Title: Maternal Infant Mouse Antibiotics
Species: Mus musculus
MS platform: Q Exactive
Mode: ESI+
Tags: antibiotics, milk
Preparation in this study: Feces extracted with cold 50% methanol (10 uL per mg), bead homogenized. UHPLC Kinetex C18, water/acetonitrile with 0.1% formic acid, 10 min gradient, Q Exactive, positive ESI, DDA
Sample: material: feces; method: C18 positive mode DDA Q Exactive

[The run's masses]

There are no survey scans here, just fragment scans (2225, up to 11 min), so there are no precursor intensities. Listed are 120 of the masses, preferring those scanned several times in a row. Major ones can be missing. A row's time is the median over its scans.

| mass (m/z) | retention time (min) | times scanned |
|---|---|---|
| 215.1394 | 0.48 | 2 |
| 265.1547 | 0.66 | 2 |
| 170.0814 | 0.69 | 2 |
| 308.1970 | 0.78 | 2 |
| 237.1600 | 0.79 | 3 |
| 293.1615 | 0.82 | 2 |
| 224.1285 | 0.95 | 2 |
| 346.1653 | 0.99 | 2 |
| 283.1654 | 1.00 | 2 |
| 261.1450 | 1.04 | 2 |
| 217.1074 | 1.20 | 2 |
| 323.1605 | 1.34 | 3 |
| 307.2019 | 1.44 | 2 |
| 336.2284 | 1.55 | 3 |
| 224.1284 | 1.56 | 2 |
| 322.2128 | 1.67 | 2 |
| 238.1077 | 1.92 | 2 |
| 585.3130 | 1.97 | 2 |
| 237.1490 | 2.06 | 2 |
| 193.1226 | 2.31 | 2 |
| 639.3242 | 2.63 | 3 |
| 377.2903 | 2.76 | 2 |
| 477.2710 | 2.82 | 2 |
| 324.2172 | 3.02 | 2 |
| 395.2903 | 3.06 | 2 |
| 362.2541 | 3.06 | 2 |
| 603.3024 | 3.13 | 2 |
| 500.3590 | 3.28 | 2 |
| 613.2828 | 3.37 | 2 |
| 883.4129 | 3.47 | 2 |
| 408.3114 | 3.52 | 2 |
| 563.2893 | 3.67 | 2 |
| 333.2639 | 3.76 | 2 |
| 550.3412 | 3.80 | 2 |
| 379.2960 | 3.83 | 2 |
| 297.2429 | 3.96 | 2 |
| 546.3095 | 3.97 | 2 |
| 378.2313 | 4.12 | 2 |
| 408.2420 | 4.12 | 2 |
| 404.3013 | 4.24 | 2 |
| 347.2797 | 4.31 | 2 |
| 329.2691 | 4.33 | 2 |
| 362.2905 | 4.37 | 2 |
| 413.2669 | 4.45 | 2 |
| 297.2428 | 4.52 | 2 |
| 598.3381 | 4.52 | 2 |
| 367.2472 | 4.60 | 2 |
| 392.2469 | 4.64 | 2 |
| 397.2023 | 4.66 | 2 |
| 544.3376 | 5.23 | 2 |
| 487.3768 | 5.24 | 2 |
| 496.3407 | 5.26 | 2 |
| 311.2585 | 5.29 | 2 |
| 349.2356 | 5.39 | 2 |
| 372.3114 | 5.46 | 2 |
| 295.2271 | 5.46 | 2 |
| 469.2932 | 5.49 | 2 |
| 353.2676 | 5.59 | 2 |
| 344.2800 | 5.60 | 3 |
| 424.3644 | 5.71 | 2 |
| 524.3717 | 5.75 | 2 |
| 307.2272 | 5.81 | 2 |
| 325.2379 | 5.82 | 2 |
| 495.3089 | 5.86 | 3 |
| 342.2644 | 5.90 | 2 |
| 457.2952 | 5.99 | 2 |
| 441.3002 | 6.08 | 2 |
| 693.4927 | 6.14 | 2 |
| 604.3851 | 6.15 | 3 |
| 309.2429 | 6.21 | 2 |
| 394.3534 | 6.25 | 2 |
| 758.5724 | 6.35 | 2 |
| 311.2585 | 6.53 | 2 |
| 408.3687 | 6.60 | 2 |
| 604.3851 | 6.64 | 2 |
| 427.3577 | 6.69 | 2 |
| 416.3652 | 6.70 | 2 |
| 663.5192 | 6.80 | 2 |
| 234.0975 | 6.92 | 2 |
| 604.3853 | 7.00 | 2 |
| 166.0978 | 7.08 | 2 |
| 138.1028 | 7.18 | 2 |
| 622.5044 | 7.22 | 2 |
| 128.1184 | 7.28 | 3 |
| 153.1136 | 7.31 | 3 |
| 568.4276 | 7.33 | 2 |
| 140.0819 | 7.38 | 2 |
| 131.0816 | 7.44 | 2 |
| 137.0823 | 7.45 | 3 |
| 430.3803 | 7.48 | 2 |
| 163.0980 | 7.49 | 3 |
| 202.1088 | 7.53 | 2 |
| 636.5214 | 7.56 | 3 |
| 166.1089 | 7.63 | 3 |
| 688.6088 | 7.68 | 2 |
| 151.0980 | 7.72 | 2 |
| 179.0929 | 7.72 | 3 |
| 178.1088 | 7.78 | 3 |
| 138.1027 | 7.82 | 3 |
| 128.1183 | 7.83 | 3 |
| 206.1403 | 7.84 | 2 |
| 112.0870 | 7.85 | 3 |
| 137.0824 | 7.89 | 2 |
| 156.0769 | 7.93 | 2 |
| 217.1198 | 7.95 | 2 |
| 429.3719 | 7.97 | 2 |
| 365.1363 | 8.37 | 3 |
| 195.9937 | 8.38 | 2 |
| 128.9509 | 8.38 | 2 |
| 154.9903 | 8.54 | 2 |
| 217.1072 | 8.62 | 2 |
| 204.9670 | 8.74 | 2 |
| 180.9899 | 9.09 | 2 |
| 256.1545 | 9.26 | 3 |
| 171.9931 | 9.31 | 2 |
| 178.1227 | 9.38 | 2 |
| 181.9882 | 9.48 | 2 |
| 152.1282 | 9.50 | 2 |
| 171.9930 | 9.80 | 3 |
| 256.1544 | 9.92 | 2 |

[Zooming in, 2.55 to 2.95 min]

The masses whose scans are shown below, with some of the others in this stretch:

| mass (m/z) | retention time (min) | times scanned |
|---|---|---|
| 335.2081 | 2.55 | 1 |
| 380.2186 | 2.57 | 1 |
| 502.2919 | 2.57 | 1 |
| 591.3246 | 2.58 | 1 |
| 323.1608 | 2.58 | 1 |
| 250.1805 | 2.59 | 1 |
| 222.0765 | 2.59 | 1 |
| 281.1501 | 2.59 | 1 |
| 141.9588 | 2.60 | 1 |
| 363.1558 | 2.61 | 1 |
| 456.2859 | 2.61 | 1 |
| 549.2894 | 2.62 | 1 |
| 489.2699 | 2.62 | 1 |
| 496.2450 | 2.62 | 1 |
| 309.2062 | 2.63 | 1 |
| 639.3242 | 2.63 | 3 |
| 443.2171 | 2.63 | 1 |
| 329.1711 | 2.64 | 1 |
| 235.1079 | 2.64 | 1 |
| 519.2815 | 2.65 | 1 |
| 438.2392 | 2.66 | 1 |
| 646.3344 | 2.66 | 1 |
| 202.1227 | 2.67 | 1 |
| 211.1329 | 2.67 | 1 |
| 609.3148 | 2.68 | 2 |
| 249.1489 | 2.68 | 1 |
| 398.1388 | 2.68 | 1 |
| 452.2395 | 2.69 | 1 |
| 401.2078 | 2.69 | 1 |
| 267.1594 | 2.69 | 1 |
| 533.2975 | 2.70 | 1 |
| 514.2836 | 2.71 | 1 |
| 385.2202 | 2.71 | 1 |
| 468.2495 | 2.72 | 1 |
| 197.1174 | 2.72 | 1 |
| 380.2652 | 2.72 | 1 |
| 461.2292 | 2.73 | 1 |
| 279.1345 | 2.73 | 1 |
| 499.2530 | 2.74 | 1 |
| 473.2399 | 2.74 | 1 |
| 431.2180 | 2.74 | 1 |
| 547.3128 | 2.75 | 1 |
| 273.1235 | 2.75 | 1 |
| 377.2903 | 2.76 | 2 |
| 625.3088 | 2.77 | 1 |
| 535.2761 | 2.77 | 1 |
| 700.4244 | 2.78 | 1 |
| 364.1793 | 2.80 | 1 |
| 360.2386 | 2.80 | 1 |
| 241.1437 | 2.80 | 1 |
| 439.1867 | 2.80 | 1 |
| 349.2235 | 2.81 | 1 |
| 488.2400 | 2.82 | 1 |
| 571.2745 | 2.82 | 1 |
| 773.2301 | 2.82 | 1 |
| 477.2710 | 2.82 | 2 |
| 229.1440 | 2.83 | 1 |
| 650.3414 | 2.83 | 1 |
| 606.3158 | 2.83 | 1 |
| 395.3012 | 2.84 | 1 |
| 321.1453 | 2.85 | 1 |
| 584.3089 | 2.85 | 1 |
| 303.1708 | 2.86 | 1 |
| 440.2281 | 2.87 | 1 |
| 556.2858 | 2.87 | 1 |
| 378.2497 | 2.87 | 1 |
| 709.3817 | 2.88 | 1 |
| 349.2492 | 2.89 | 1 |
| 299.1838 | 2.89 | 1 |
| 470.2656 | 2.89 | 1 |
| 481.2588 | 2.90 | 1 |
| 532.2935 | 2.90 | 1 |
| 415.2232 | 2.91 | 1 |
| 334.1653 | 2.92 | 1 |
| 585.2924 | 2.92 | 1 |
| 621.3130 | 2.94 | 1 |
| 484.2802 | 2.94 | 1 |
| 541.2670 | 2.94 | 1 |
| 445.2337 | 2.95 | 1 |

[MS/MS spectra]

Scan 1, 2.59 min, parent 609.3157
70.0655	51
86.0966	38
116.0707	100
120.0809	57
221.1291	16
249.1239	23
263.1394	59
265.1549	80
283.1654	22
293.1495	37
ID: Ion C29H45N4O10+, likely [M+H]+ of C29H44N4O10; structure open. (p = 0.91). Likely class: Carboxylic acids and derivatives.
Annotated peaks:
  70.0655 = C4H8N+
  86.0966 = C5H12N+
  116.0707 = C5H10NO2+
  120.0809 = C8H10N+
  221.1291 = C12H17N2O2+
  249.1239 = C13H17N2O3+
  263.1394 = C14H19N2O3+
  265.1549 = C14H21N2O3+
  283.1654 = C14H23N2O4+
  293.1495 = C15H21N2O4+

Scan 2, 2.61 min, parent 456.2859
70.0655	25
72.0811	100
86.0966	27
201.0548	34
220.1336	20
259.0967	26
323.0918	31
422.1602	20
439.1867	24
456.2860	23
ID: Tentative composition C26H38N3O4+. (p = 0.53).
Annotated peaks:
  70.0655 = C4H8N+
  72.0811 = C4H10N+
  86.0966 = C5H12N+
  201.0548 = C12H9O3+
  220.1336 = C13H18NO2+
  259.0967 = C15H15O4+
  456.2860 = C26H38N3O4+ precursor

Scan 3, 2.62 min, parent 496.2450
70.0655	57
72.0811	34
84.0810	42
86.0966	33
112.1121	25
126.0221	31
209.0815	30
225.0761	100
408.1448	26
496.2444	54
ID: Tentative composition C27H34N3O6+. (p = 0.54).
Possible structures for C27H33N3O6 [M+H]+ (probability):
  0.07 COc1c2ccc(c1OC)Oc1cc(ccc1O)C=CC(=O)NCCCNCCCCNC(=O)C=C2
  0.04 COc1cc2cc(OC)c1C=CC(=O)NCCCCNCCCNC(=O)C=Cc1ccc(O)c(c1)O2
  0.89 other
Annotated peaks:
  70.0655 = C4H8N+
  72.0811 = C4H10N+
  84.0810 = C5H10N+
  86.0966 = C5H12N+
  112.1121 = C7H14N+
  209.0815 = C11H13O4+
  225.0761 = C11H13O5+
  408.1448 = C23H22NO6+ (C4H12N2 lost)
  496.2444 = C27H34N3O6+ precursor

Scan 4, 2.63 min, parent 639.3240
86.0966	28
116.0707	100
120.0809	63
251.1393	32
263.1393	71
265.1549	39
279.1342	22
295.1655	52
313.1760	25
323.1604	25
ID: Ion C30H47N4O11+, likely [M+H]+ of C30H46N4O11; structure open. (p = 0.96). Likely class: Carboxylic acids and derivatives.
Possible structures for C30H46N4O11 [M+H]+ (probability):
  0.18 CC(C)CC(NC(=O)C(NCC(=O)C(O)C(O)C(O)CO)C(C)O)C(=O)NC(Cc1ccccc1)C(=O)N1CCCC1C(=O)O (in silico)
  0.82 other
Annotated peaks:
  86.0966 = C5H12N+
  116.0707 = C5H10NO2+
  120.0809 = C8H10N+
  251.1393 = C13H19N2O3+
  263.1393 = C14H19N2O3+
  265.1549 = C14H21N2O3+
  279.1342 = C14H19N2O4+
  295.1655 = C15H23N2O4+
  313.1760 = C15H25N2O5+
  323.1604 = C16H23N2O5+

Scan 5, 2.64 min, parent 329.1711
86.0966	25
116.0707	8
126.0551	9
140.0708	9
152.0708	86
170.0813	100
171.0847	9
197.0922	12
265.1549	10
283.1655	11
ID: Ion C15H25N2O6+, likely [M+H]+ of C15H24N2O6; structure open. (p = 0.88). Likely class: Carboxylic acids and derivatives.
Annotated peaks:
  86.0966 = C5H12N+
  116.0707 = C5H10NO2+
  126.0551 = C6H8NO2+
  140.0708 = C7H10NO2+
  152.0708 = C8H10NO2+
  170.0813 = C8H12NO3+
  197.0922 = C9H13N2O3+
  265.1549 = C14H21N2O3+ (CH2O2 + H2O lost)
  283.1655 = C14H23N2O4+ (CH2O2 lost)

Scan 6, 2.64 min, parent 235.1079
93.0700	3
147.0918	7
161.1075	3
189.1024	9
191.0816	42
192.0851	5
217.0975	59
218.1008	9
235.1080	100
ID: Composition C12H15N2O3+; not identified further. (p = 1.00).
Annotated peaks:
  93.0700 = C7H9+
  147.0918 = C9H11N2+ (C3H4O3 lost)
  161.1075 = C10H13N2+ (C2H2O3 lost)
  189.1024 = C11H13N2O+ (CH2O2 lost)
  191.0816 = C10H11N2O2+ (C2H4O lost)
  217.0975 = C12H13N2O2+ (H2O lost)
  235.1080 = C12H15N2O3+ precursor

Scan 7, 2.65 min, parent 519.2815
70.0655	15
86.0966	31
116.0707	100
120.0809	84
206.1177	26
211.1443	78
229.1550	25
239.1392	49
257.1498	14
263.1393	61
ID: Ion C26H39N4O7+, likely [M+H]+ of C26H38N4O7; structure open. (p = 0.95). Likely class: Carboxylic acids and derivatives.
Annotated peaks:
  70.0655 = C4H8N+
  86.0966 = C5H12N+
  116.0707 = C5H10NO2+
  120.0809 = C8H10N+
  206.1177 = C12H16NO2+
  211.1443 = C11H19N2O2+
  229.1550 = C11H21N2O3+
  239.1392 = C12H19N2O3+
  257.1498 = C12H21N2O4+
  263.1393 = C14H19N2O3+

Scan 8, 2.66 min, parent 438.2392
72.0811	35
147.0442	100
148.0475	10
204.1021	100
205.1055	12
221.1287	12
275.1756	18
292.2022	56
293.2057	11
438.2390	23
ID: [M+H]+ of C25H31N3O4. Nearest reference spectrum Dicoumaroyl Spermidine, c1(O)ccc(C=CC(=O)NCCCCNCCCNC(=O)C=Cc2ccc(O)cc2)cc1; the fit is partial, so an isomer is as likely. (Benzene and substituted derivatives).
Annotated peaks:
  72.0811 = C4H10N+
  147.0442 = C9H7O2+
  204.1021 = C12H14NO2+
  221.1287 = C12H17N2O2+
  275.1756 = C16H23N2O2+
  292.2022 = C16H26N3O2+
  438.2390 = C25H32N3O4+ precursor

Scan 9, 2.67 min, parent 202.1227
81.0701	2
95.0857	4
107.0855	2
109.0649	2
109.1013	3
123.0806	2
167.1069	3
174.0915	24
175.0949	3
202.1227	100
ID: Composition C13H16NO+; not identified further. (p = 0.95).
Annotated peaks:
  81.0701 = C6H9+
  95.0857 = C7H11+
  107.0855 = C8H11+ (C5H5NO lost)
  109.0649 = C7H9O+ (C6H7N lost)
  109.1013 = C8H13+ (C5H3NO lost)
  123.0806 = C8H11O+ (C5H5N lost)
  174.0915 = C11H12NO+ (C2H4 lost)
  202.1227 = C13H16NO+ precursor

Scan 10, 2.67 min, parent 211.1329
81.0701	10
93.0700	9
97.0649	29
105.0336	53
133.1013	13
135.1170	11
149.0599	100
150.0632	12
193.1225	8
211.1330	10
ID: Composition C12H19O3+; not identified further. (p = 1.00).
Annotated peaks:
  81.0701 = C6H9+
  93.0700 = C7H9+
  97.0649 = C6H9O+
  105.0336 = C7H5O+
  133.1013 = C10H13+ (C2H6O3 lost)
  135.1170 = C10H15+ (C2H4O3 lost)
  149.0599 = C9H9O2+
  193.1225 = C12H17O2+ (H2O lost)
  211.1330 = C12H19O3+ precursor

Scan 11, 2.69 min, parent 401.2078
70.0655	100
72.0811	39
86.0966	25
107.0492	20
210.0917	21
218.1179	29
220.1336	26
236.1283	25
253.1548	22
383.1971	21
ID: Ion C22H29N2O5+, likely [M+H]+ of C22H28N2O5; structure open. This scan alone may not settle the call. (p = 0.72).
Annotated peaks:
  70.0655 = C4H8N+
  72.0811 = C4H10N+
  86.0966 = C5H12N+
  107.0492 = C7H7O+
  210.0917 = C14H12NO+
  218.1179 = C13H16NO2+
  220.1336 = C13H18NO2+
  236.1283 = C13H18NO3+
  253.1548 = C13H21N2O3+
  383.1971 = C22H27N2O4+ (H2O lost)

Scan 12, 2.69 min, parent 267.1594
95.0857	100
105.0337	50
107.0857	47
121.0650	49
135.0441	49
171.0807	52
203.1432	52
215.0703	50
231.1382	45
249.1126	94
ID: Ion C15H23O4+, likely [M+H]+ of C15H22O4; structure open. (p = 0.92).
Annotated peaks:
  95.0857 = C7H11+
  105.0337 = C7H5O+
  107.0857 = C8H11+
  121.0650 = C8H9O+
  135.0441 = C8H7O2+
  171.0807 = C12H11O+
  203.1432 = C14H19O+ (CH2O2 + H2O lost)
  231.1382 = C15H19O2+ (2 H2O lost)

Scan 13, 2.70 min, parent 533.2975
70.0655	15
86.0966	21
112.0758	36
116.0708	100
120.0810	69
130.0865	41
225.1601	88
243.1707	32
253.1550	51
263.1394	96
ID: Ion C27H41N4O7+, likely [M+H]+ of C27H40N4O7; structure open. (p = 0.94).
Annotated peaks:
  70.0655 = C4H8N+
  86.0966 = C5H12N+
  112.0758 = C6H10NO+
  116.0708 = C5H10NO2+
  120.0810 = C8H10N+
  130.0865 = C6H12NO2+
  225.1601 = C12H21N2O2+
  243.1707 = C12H23N2O3+
  253.1550 = C13H21N2O3+
  263.1394 = C14H19N2O3+

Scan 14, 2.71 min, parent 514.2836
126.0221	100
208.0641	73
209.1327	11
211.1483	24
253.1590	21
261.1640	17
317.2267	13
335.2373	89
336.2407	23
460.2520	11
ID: Composition C26H44NO7S+; not identified further. (p = 1.00). Likely class: Steroids and steroid derivatives.
Annotated peaks:
  126.0221 = C2H8NO3S+
  208.0641 = C7H14NO4S+
  209.1327 = C16H17+
  211.1483 = C16H19+
  253.1590 = C18H21O+
  261.1640 = C20H21+
  317.2267 = C24H29+
  335.2373 = C24H31O+
  460.2520 = C26H38NO4S+ (3 H2O lost)

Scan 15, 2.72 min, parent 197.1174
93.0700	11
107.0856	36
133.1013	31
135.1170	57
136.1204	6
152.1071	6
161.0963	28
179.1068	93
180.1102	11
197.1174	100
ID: [M+H]+ of Loliolide (C11H16O3); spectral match. CC1(C)CC(O)CC2(C)OC(=O)C=C12. Belongs to Organoheterocyclic compounds > Benzofurans.
Annotated peaks:
  93.0700 = C7H9+
  107.0856 = C8H11+ (C3H6O3 lost)
  133.1013 = C10H13+ (CH2O2 + H2O lost)
  135.1170 = C10H15+ (CH2O3 lost)
  161.0963 = C11H13O+ (2 H2O lost)
  179.1068 = C11H15O2+ (H2O lost)
  197.1174 = C11H17O3+ precursor

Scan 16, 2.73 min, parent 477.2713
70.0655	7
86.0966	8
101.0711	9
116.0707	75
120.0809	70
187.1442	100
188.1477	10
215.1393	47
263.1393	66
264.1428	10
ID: Ion C24H37N4O6+, likely [M+H]+ of C24H36N4O6; structure open. (p = 0.99). Likely class: Polypeptides.
Possible structures for C24H36N4O6 [M+H]+ (probability):
  0.19 CCC(C)C(NC(=O)C(N)C(C)O)C(=O)NC(Cc1ccccc1)C(=O)N1CCCC1C(=O)O (in silico)
  0.03 CC(C)CC(NC(=O)C(N)C(C)O)C(=O)NC(Cc1ccccc1)C(=O)N1CCCC1C(=O)O (in silico)
  0.78 other
Annotated peaks:
  70.0655 = C4H8N+
  86.0966 = C5H12N+
  101.0711 = C4H9N2O+
  116.0707 = C5H10NO2+
  120.0809 = C8H10N+
  187.1442 = C9H19N2O2+
  215.1393 = C10H19N2O3+
  263.1393 = C14H19N2O3+

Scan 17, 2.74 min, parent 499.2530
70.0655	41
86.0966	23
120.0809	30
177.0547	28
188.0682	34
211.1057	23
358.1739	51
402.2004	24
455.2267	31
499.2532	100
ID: Ion C24H36N4NaO6+, likely [M+Na]+ of C24H36N4O6; structure open. (p = 0.91).
Possible structures for C24H36N4O6 [M+Na]+ (probability):
  0.10 CCC(C)C(N)C(=O)NC(C(=O)NC(Cc1ccccc1)C(=O)N1CCCC1C(=O)O)C(C)O (in silico)
  0.04 CCC(C)C(NC(=O)C(N)C(C)O)C(=O)NC(Cc1ccccc1)C(=O)N1CCCC1C(=O)O (in silico)
  0.86 other
Annotated peaks:
  70.0655 = C4H8N+
  86.0966 = C5H12N+
  120.0809 = C8H10N+
  177.0547 = C10H9O3+
  188.0682 = C9H11NNaO2+
  211.1057 = C8H16N2NaO3+
  358.1739 = C17H25N3NaO4+
  402.2004 = C19H29N3NaO5+ (C5H7NO lost)
  455.2267 = C22H32N4NaO5+ (C2H4O lost)
  499.2532 = C24H36N4NaO6+ precursor

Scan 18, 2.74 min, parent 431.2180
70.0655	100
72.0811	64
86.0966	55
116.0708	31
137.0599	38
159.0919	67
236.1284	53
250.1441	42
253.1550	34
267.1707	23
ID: Ion C23H31N2O6+, likely [M+H]+ of C23H30N2O6; structure open. (p = 0.92). Likely class: Phenols.
Possible structures for C23H30N2O6 [M+H]+ (probability):
  0.15 COc1cc(CCC(=O)NCCCCNC(=O)CCc2ccc(O)c(O)c2)ccc1O (in silico)
  0.03 COc1ccc(CCC(=O)NCCCCNC(=O)CCc2ccc(O)c(O)c2)cc1O (in silico)
  0.82 other
Annotated peaks:
  70.0655 = C4H8N+
  72.0811 = C4H10N+
  86.0966 = C5H12N+
  116.0708 = C5H10NO2+
  137.0599 = C8H9O2+
  159.0919 = C10H11N2+
  236.1284 = C13H18NO3+
  250.1441 = C14H20NO3+
  253.1550 = C13H21N2O3+
  267.1707 = C14H23N2O3+

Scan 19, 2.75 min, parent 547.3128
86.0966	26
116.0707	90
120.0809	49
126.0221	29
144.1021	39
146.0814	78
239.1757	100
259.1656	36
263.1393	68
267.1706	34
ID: Ion C28H43N4O7+, likely [M+H]+ of C28H42N4O7; structure open. (p = 0.93).
Annotated peaks:
  86.0966 = C5H12N+
  116.0707 = C5H10NO2+
  120.0809 = C8H10N+
  144.1021 = C7H14NO2+
  146.0814 = C6H12NO3+
  239.1757 = C13H23N2O2+
  259.1656 = C12H23N2O4+
  263.1393 = C14H19N2O3+
  267.1706 = C14H23N2O3+

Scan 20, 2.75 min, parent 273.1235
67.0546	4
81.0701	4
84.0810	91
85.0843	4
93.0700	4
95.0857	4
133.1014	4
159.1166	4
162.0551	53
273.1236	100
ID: Ion C15H17N2O3+, likely [M+H]+ of C15H16N2O3; structure open. (p = 0.95).
Annotated peaks:
  67.0546 = C5H7+
  81.0701 = C6H9+
  84.0810 = C5H10N+
  93.0700 = C7H9+
  95.0857 = C7H11+
  133.1014 = C10H13+
  159.1166 = C12H15+
  162.0551 = C9H8NO2+
  273.1236 = C15H17N2O3+ precursor

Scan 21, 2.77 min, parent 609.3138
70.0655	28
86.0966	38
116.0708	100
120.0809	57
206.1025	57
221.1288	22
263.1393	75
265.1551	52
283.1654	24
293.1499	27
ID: Ion C29H45N4O10+, likely [M+H]+ of C29H44N4O10; structure open. (p = 0.91). Likely class: Carboxylic acids and derivatives.
Annotated peaks:
  70.0655 = C4H8N+
  86.0966 = C5H12N+
  116.0708 = C5H10NO2+
  120.0809 = C8H10N+
  206.1025 = C8H16NO5+
  221.1288 = C12H17N2O2+
  263.1393 = C14H19N2O3+
  265.1551 = C14H21N2O3+
  283.1654 = C14H23N2O4+
  293.1499 = C15H21N2O4+

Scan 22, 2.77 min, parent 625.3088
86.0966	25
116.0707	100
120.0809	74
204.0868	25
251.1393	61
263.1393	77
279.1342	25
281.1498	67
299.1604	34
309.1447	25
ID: Ion C29H45N4O11+, likely [M+H]+ of C29H44N4O11; structure open. (p = 0.94).
Possible structures for C29H44N4O11 [M+H]+ (probability):
  0.07 CCC(C)C(NC(=O)C(CO)NCC(=O)C(O)C(O)C(O)CO)C(=O)NC(Cc1ccccc1)C(=O)N1CCCC1C(=O)O (in silico)
  0.05 CC(C)CC(NC(=O)C(CO)NCC(=O)C(O)C(O)C(O)CO)C(=O)NC(Cc1ccccc1)C(=O)N1CCCC1C(=O)O (in silico)
  0.88 other
Annotated peaks:
  86.0966 = C5H12N+
  116.0707 = C5H10NO2+
  120.0809 = C8H10N+
  204.0868 = C8H14NO5+
  251.1393 = C13H19N2O3+
  263.1393 = C14H19N2O3+
  279.1342 = C14H19N2O4+
  281.1498 = C14H21N2O4+
  299.1604 = C14H23N2O5+
  309.1447 = C15H21N2O5+

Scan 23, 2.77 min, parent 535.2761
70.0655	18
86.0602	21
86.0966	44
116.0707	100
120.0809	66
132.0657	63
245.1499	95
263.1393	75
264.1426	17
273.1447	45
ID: Composition C26H39N4O8+; not identified further. (p = 0.94).
Annotated peaks:
  70.0655 = C4H8N+
  86.0602 = C4H8NO+
  86.0966 = C5H12N+
  116.0707 = C5H10NO2+
  120.0809 = C8H10N+
  132.0657 = C5H10NO3+
  245.1499 = C11H21N2O4+
  263.1393 = C14H19N2O3+
  273.1447 = C12H21N2O5+

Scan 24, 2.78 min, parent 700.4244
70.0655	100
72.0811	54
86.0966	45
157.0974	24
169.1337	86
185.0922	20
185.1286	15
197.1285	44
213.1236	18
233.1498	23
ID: Ion C32H58N7O10+, likely [M+H]+ of C32H57N7O10; structure open. (p = 0.98).
Annotated peaks:
  70.0655 = C4H8N+
  72.0811 = C4H10N+
  86.0966 = C5H12N+
  157.0974 = C7H13N2O2+
  169.1337 = C9H17N2O+
  185.0922 = C8H13N2O3+
  185.1286 = C9H17N2O2+
  197.1285 = C10H17N2O2+
  213.1236 = C10H17N2O3+
  233.1498 = C10H21N2O4+

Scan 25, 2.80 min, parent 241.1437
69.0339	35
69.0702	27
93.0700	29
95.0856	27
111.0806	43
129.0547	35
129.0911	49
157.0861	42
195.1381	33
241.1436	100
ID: Ion C13H21O4+, likely [M+H]+ of C13H20O4; structure open. (p = 0.90).
Annotated peaks:
  69.0339 = C4H5O+
  69.0702 = C5H9+
  93.0700 = C7H9+
  95.0856 = C7H11+
  111.0806 = C7H11O+
  129.0547 = C6H9O3+
  129.0911 = C7H13O2+
  157.0861 = C8H13O3+ (C5H8O lost)
  195.1381 = C12H19O2+ (CH2O2 lost)
  241.1436 = C13H21O4+ precursor

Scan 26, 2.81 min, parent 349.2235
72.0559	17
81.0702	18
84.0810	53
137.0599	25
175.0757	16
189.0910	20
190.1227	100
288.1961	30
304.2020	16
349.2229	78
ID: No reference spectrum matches. Ranked ion formulas (unconfirmed): C18H29N4O3+, score 0.66. Top candidate: [M+H]+ of C18H28N4O3. Under C18H29N4O3+: peaks explained: 304.2020 C17H26N3O2+, 190.1227 C12H16NO+, 189.0910 C12H13O2+, 175.0757 C11H11O2+, 137.0599 C8H9O2+, 84.0810 C5H10N+, 81.0702 C6H9+. Mass differences fit CH3NO to 304.2020.

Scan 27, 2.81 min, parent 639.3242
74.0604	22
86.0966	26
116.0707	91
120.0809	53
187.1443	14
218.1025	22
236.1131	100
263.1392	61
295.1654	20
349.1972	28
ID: Ion C30H47N4O11+, likely [M+H]+ of C30H46N4O11; structure open. (p = 0.98). Likely class: Carboxylic acids and derivatives.
Possible structures for C30H46N4O11 [M+H]+ (probability):
  0.07 CC(C)CC(NC(=O)C(NCC(=O)C(O)C(O)C(O)CO)C(C)O)C(=O)NC(Cc1ccccc1)C(=O)N1CCCC1C(=O)O (in silico)
  0.07 CCC(C)C(NC(=O)C(NCC(=O)C(O)C(O)C(O)CO)C(C)O)C(=O)NC(Cc1ccccc1)C(=O)N1CCCC1C(=O)O (in silico)
  0.86 other
Annotated peaks:
  74.0604 = C3H8NO+
  86.0966 = C5H12N+
  116.0707 = C5H10NO2+
  120.0809 = C8H10N+
  187.1443 = C9H19N2O2+
  218.1025 = C9H16NO5+
  236.1131 = C9H18NO6+
  263.1392 = C14H19N2O3+
  295.1654 = C15H23N2O4+
  349.1972 = C15H29N2O7+

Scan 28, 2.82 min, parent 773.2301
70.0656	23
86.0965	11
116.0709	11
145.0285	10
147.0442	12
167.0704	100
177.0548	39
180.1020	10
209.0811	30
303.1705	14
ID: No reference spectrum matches. No formula scored well. Low-mass fragments fit 116.0709 C5H10NO2+, 86.0965 C5H12N+, 70.0656 C4H8N+.

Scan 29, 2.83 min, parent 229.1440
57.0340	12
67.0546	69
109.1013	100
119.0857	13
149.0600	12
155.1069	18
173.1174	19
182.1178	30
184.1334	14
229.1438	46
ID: Composition C12H21O4+; not identified further. Possibly formed in the source. (p = 1.00).
Annotated peaks:
  57.0340 = C3H5O+
  67.0546 = C5H7+
  109.1013 = C8H13+
  119.0857 = C9H11+
  149.0600 = C9H9O2+
  155.1069 = C9H15O2+ (C3H6O2 lost)
  173.1174 = C9H17O3+ (C3H4O lost)
  229.1438 = C12H21O4+ precursor

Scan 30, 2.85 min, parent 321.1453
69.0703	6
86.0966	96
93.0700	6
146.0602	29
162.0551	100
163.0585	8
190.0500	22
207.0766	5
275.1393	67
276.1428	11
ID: Ion C16H21N2O5+, likely [M+H]+ of C16H20N2O5; structure open. (p = 0.97). Likely class: Carboxylic acids and derivatives.
Annotated peaks:
  69.0703 = C5H9+
  86.0966 = C5H12N+
  93.0700 = C7H9+
  146.0602 = C9H8NO+
  162.0551 = C9H8NO2+
  190.0500 = C10H8NO3+
  207.0766 = C10H11N2O3+
  275.1393 = C15H19N2O3+ (CH2O2 lost)

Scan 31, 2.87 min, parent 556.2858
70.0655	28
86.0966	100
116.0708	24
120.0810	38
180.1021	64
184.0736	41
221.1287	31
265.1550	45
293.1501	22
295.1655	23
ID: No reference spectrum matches. No formula scored well. Low-mass fragments fit 120.0810 C8H10N+, 116.0708 C5H10NO2+, 86.0966 C5H12N+, 70.0655 C4H8N+.

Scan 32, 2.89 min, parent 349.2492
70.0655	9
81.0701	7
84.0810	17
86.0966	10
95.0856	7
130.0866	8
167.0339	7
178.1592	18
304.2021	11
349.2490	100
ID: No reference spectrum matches. No formula scored well. Low-mass fragments fit 130.0866 C6H12NO2+, 95.0856 C7H11+, 86.0966 C5H12N+, 84.0810 C5H10N+, 81.0701 C6H9+, 70.0655 C4H8N+.

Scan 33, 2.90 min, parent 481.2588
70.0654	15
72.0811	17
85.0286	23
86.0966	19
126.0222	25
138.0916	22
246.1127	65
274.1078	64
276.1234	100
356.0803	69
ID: Composition C21H41N2O8S+; not identified further. This scan alone may not settle the call.

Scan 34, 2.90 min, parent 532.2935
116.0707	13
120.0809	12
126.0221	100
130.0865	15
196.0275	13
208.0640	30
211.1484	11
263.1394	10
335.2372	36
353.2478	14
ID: Ion C26H46NO8S+, likely [M+H]+ of C26H45NO8S; structure open. (p = 0.95). Likely class: Steroids and steroid derivatives.
Possible structures for C26H45NO8S [M+H]+ (probability):
  0.04 CC(CCC(=O)NCCS(=O)(=O)O)C1CCC2(O)C3C(O)CC4CC(O)CC(O)C4(C)C3CCC12C
  0.03 CC(CCC(=O)NCCS(=O)(=O)O)C1CCC2C3C(O)C(O)C4CC(O)CCC4(C)C3CC(O)C12C (in silico)
  0.03 CC(CCC(=O)NCCS(=O)(=O)O)C1C(O)CC2C3C(O)C(O)C4CC(O)CCC4(C)C3CCC21C (in silico)
  0.90 other
Annotated peaks:
  116.0707 = C5H10NO2+
  120.0809 = C8H10N+
  126.0221 = C2H8NO3S+
  130.0865 = C6H12NO2+
  196.0275 = C5H10NO5S+
  208.0640 = C7H14NO4S+
  211.1484 = C16H19+
  335.2372 = C24H31O+
  353.2478 = C24H33O2+

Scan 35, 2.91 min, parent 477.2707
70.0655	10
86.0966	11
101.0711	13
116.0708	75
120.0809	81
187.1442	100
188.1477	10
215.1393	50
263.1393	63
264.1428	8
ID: Ion C24H37N4O6+, likely [M+H]+ of C24H36N4O6; structure open. (p = 0.98). Likely class: Polypeptides.
Possible structures for C24H36N4O6 [M+H]+ (probability):
  0.19 CCC(C)C(NC(=O)C(N)C(C)O)C(=O)NC(Cc1ccccc1)C(=O)N1CCCC1C(=O)O (in silico)
  0.03 CC(C)CC(NC(=O)C(N)C(C)O)C(=O)NC(Cc1ccccc1)C(=O)N1CCCC1C(=O)O (in silico)
  0.78 other
Annotated peaks:
  70.0655 = C4H8N+
  86.0966 = C5H12N+
  101.0711 = C4H9N2O+
  116.0708 = C5H10NO2+
  120.0809 = C8H10N+
  187.1442 = C9H19N2O2+
  215.1393 = C10H19N2O3+
  263.1393 = C14H19N2O3+

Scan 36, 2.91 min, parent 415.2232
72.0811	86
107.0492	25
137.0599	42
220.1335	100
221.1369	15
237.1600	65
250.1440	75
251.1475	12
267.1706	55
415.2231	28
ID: Ion C23H31N2O5+, likely [M+H]+ of C23H30N2O5; structure open. (p = 1.00). Likely class: Phenols.
Possible structures for C23H30N2O5 [M+H]+ (probability):
  0.21 COc1cc(CCC(=O)NCCCCNC(=O)CCc2ccc(O)cc2)ccc1O (in silico)
  0.79 other
Annotated peaks:
  72.0811 = C4H10N+
  107.0492 = C7H7O+
  137.0599 = C8H9O2+
  220.1335 = C13H18NO2+
  237.1600 = C13H21N2O2+
  250.1440 = C14H20NO3+
  267.1706 = C14H23N2O3+
  415.2231 = C23H31N2O5+ precursor

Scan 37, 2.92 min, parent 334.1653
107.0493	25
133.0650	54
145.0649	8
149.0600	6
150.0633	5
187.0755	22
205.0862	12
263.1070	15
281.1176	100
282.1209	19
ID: Ion C18H24NO5+, likely [M+NH4]+ of C18H20O5; structure open. (p = 0.97).
Annotated peaks:
  107.0493 = C7H7O+
  133.0650 = C9H9O+
  145.0649 = C10H9O+
  149.0600 = C9H9O2+
  187.0755 = C12H11O2+
  205.0862 = C12H13O3+
  263.1070 = C18H15O2+
  281.1176 = C18H17O3+ (2 H2O + NH3 lost)

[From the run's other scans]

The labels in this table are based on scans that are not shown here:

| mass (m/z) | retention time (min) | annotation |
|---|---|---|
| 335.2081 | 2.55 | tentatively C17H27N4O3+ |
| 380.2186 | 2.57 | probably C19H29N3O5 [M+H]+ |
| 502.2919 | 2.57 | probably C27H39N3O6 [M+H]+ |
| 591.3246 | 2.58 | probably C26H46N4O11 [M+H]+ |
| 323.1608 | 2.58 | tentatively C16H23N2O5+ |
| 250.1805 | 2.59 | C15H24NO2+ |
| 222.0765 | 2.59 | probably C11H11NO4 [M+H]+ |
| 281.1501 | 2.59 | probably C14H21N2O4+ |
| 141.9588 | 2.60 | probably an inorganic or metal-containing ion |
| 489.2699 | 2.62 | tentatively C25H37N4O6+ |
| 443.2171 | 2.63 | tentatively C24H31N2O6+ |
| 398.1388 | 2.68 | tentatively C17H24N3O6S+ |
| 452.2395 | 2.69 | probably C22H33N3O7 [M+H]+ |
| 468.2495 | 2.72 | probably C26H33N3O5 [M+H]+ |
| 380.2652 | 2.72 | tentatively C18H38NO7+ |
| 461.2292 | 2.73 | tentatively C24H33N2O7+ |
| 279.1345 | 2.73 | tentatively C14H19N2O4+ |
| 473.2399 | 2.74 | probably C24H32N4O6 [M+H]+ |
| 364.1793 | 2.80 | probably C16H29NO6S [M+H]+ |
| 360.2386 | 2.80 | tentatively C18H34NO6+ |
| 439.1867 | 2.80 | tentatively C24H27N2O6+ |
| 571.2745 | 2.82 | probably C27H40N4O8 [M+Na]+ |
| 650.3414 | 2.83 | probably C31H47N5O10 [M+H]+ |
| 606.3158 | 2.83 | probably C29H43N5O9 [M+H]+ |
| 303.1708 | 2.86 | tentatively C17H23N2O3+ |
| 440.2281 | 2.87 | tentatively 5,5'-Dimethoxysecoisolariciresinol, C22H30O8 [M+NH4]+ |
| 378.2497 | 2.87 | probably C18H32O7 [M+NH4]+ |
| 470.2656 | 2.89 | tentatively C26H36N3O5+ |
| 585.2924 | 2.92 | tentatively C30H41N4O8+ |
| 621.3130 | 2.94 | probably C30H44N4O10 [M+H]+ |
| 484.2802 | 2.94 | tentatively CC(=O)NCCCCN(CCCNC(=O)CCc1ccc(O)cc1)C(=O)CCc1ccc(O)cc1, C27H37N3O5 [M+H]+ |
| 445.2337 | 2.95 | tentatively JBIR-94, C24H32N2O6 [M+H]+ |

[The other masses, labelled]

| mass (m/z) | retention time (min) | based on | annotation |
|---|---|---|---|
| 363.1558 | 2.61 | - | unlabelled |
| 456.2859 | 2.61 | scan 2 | tentatively C26H38N3O4+ |
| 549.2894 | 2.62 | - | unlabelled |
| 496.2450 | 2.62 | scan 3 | tentatively C27H34N3O6+ |
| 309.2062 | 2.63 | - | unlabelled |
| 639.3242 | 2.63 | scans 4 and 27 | probably C30H46N4O11 [M+H]+ |
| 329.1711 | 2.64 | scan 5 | probably C15H24N2O6 [M+H]+ |
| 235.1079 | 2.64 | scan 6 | C12H15N2O3+ |
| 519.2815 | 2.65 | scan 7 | probably C26H38N4O7 [M+H]+ |
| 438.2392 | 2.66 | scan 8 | tentatively Dicoumaroyl Spermidine or an isomer, C25H31N3O4 [M+H]+ |
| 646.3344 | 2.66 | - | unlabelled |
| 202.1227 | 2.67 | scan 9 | C13H16NO+ |
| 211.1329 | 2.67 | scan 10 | C12H19O3+ |
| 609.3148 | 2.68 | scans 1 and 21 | probably C29H44N4O10 [M+H]+ |
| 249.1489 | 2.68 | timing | probably [M+H-H2O]+ of the molecule that gives 267.1594 (C15H22O4) |
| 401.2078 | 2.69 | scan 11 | probably C22H28N2O5 [M+H]+ |
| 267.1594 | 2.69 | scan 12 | probably C15H22O4 [M+H]+ |
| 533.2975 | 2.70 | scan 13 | probably C27H40N4O7 [M+H]+ |
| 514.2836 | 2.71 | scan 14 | C26H44NO7S+ |
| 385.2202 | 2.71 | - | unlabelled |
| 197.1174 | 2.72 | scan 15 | putatively Loliolide, C11H16O3 [M+H]+ |
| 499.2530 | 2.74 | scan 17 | probably C24H36N4O6 [M+Na]+ |
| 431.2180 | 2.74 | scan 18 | probably C23H30N2O6 [M+H]+ |
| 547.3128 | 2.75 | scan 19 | probably C28H42N4O7 [M+H]+ |
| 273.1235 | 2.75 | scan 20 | probably C15H16N2O3 [M+H]+ |
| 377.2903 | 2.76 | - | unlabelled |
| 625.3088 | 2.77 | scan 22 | probably C29H44N4O11 [M+H]+ |
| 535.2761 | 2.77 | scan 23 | C26H39N4O8+ |
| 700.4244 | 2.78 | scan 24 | probably C32H57N7O10 [M+H]+ |
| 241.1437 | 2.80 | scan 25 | probably C13H20O4 [M+H]+ |
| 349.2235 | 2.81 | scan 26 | unlabelled |
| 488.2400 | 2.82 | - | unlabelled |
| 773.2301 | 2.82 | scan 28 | unlabelled |
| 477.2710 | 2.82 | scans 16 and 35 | probably C24H36N4O6 [M+H]+ |
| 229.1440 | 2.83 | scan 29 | C12H21O4+ |
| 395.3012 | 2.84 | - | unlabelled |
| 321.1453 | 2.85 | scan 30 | probably C16H20N2O5 [M+H]+ |
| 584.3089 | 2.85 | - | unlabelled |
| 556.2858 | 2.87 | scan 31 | unlabelled |
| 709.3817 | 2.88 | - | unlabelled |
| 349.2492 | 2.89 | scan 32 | unlabelled |
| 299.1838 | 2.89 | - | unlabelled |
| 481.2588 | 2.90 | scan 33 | probably C21H41N2O8S+ |
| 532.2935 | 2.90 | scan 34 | probably C26H45NO8S [M+H]+ |
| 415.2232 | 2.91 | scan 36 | probably C23H30N2O5 [M+H]+ |
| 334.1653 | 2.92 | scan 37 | probably C18H20O5 [M+NH4]+ |
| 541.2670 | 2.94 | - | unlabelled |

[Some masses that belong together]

- At 2.69 min, 2 masses probably come from one molecule, C15H22O4: 267.1594 [M+H]+ and 249.1489 [M+H-H2O]+.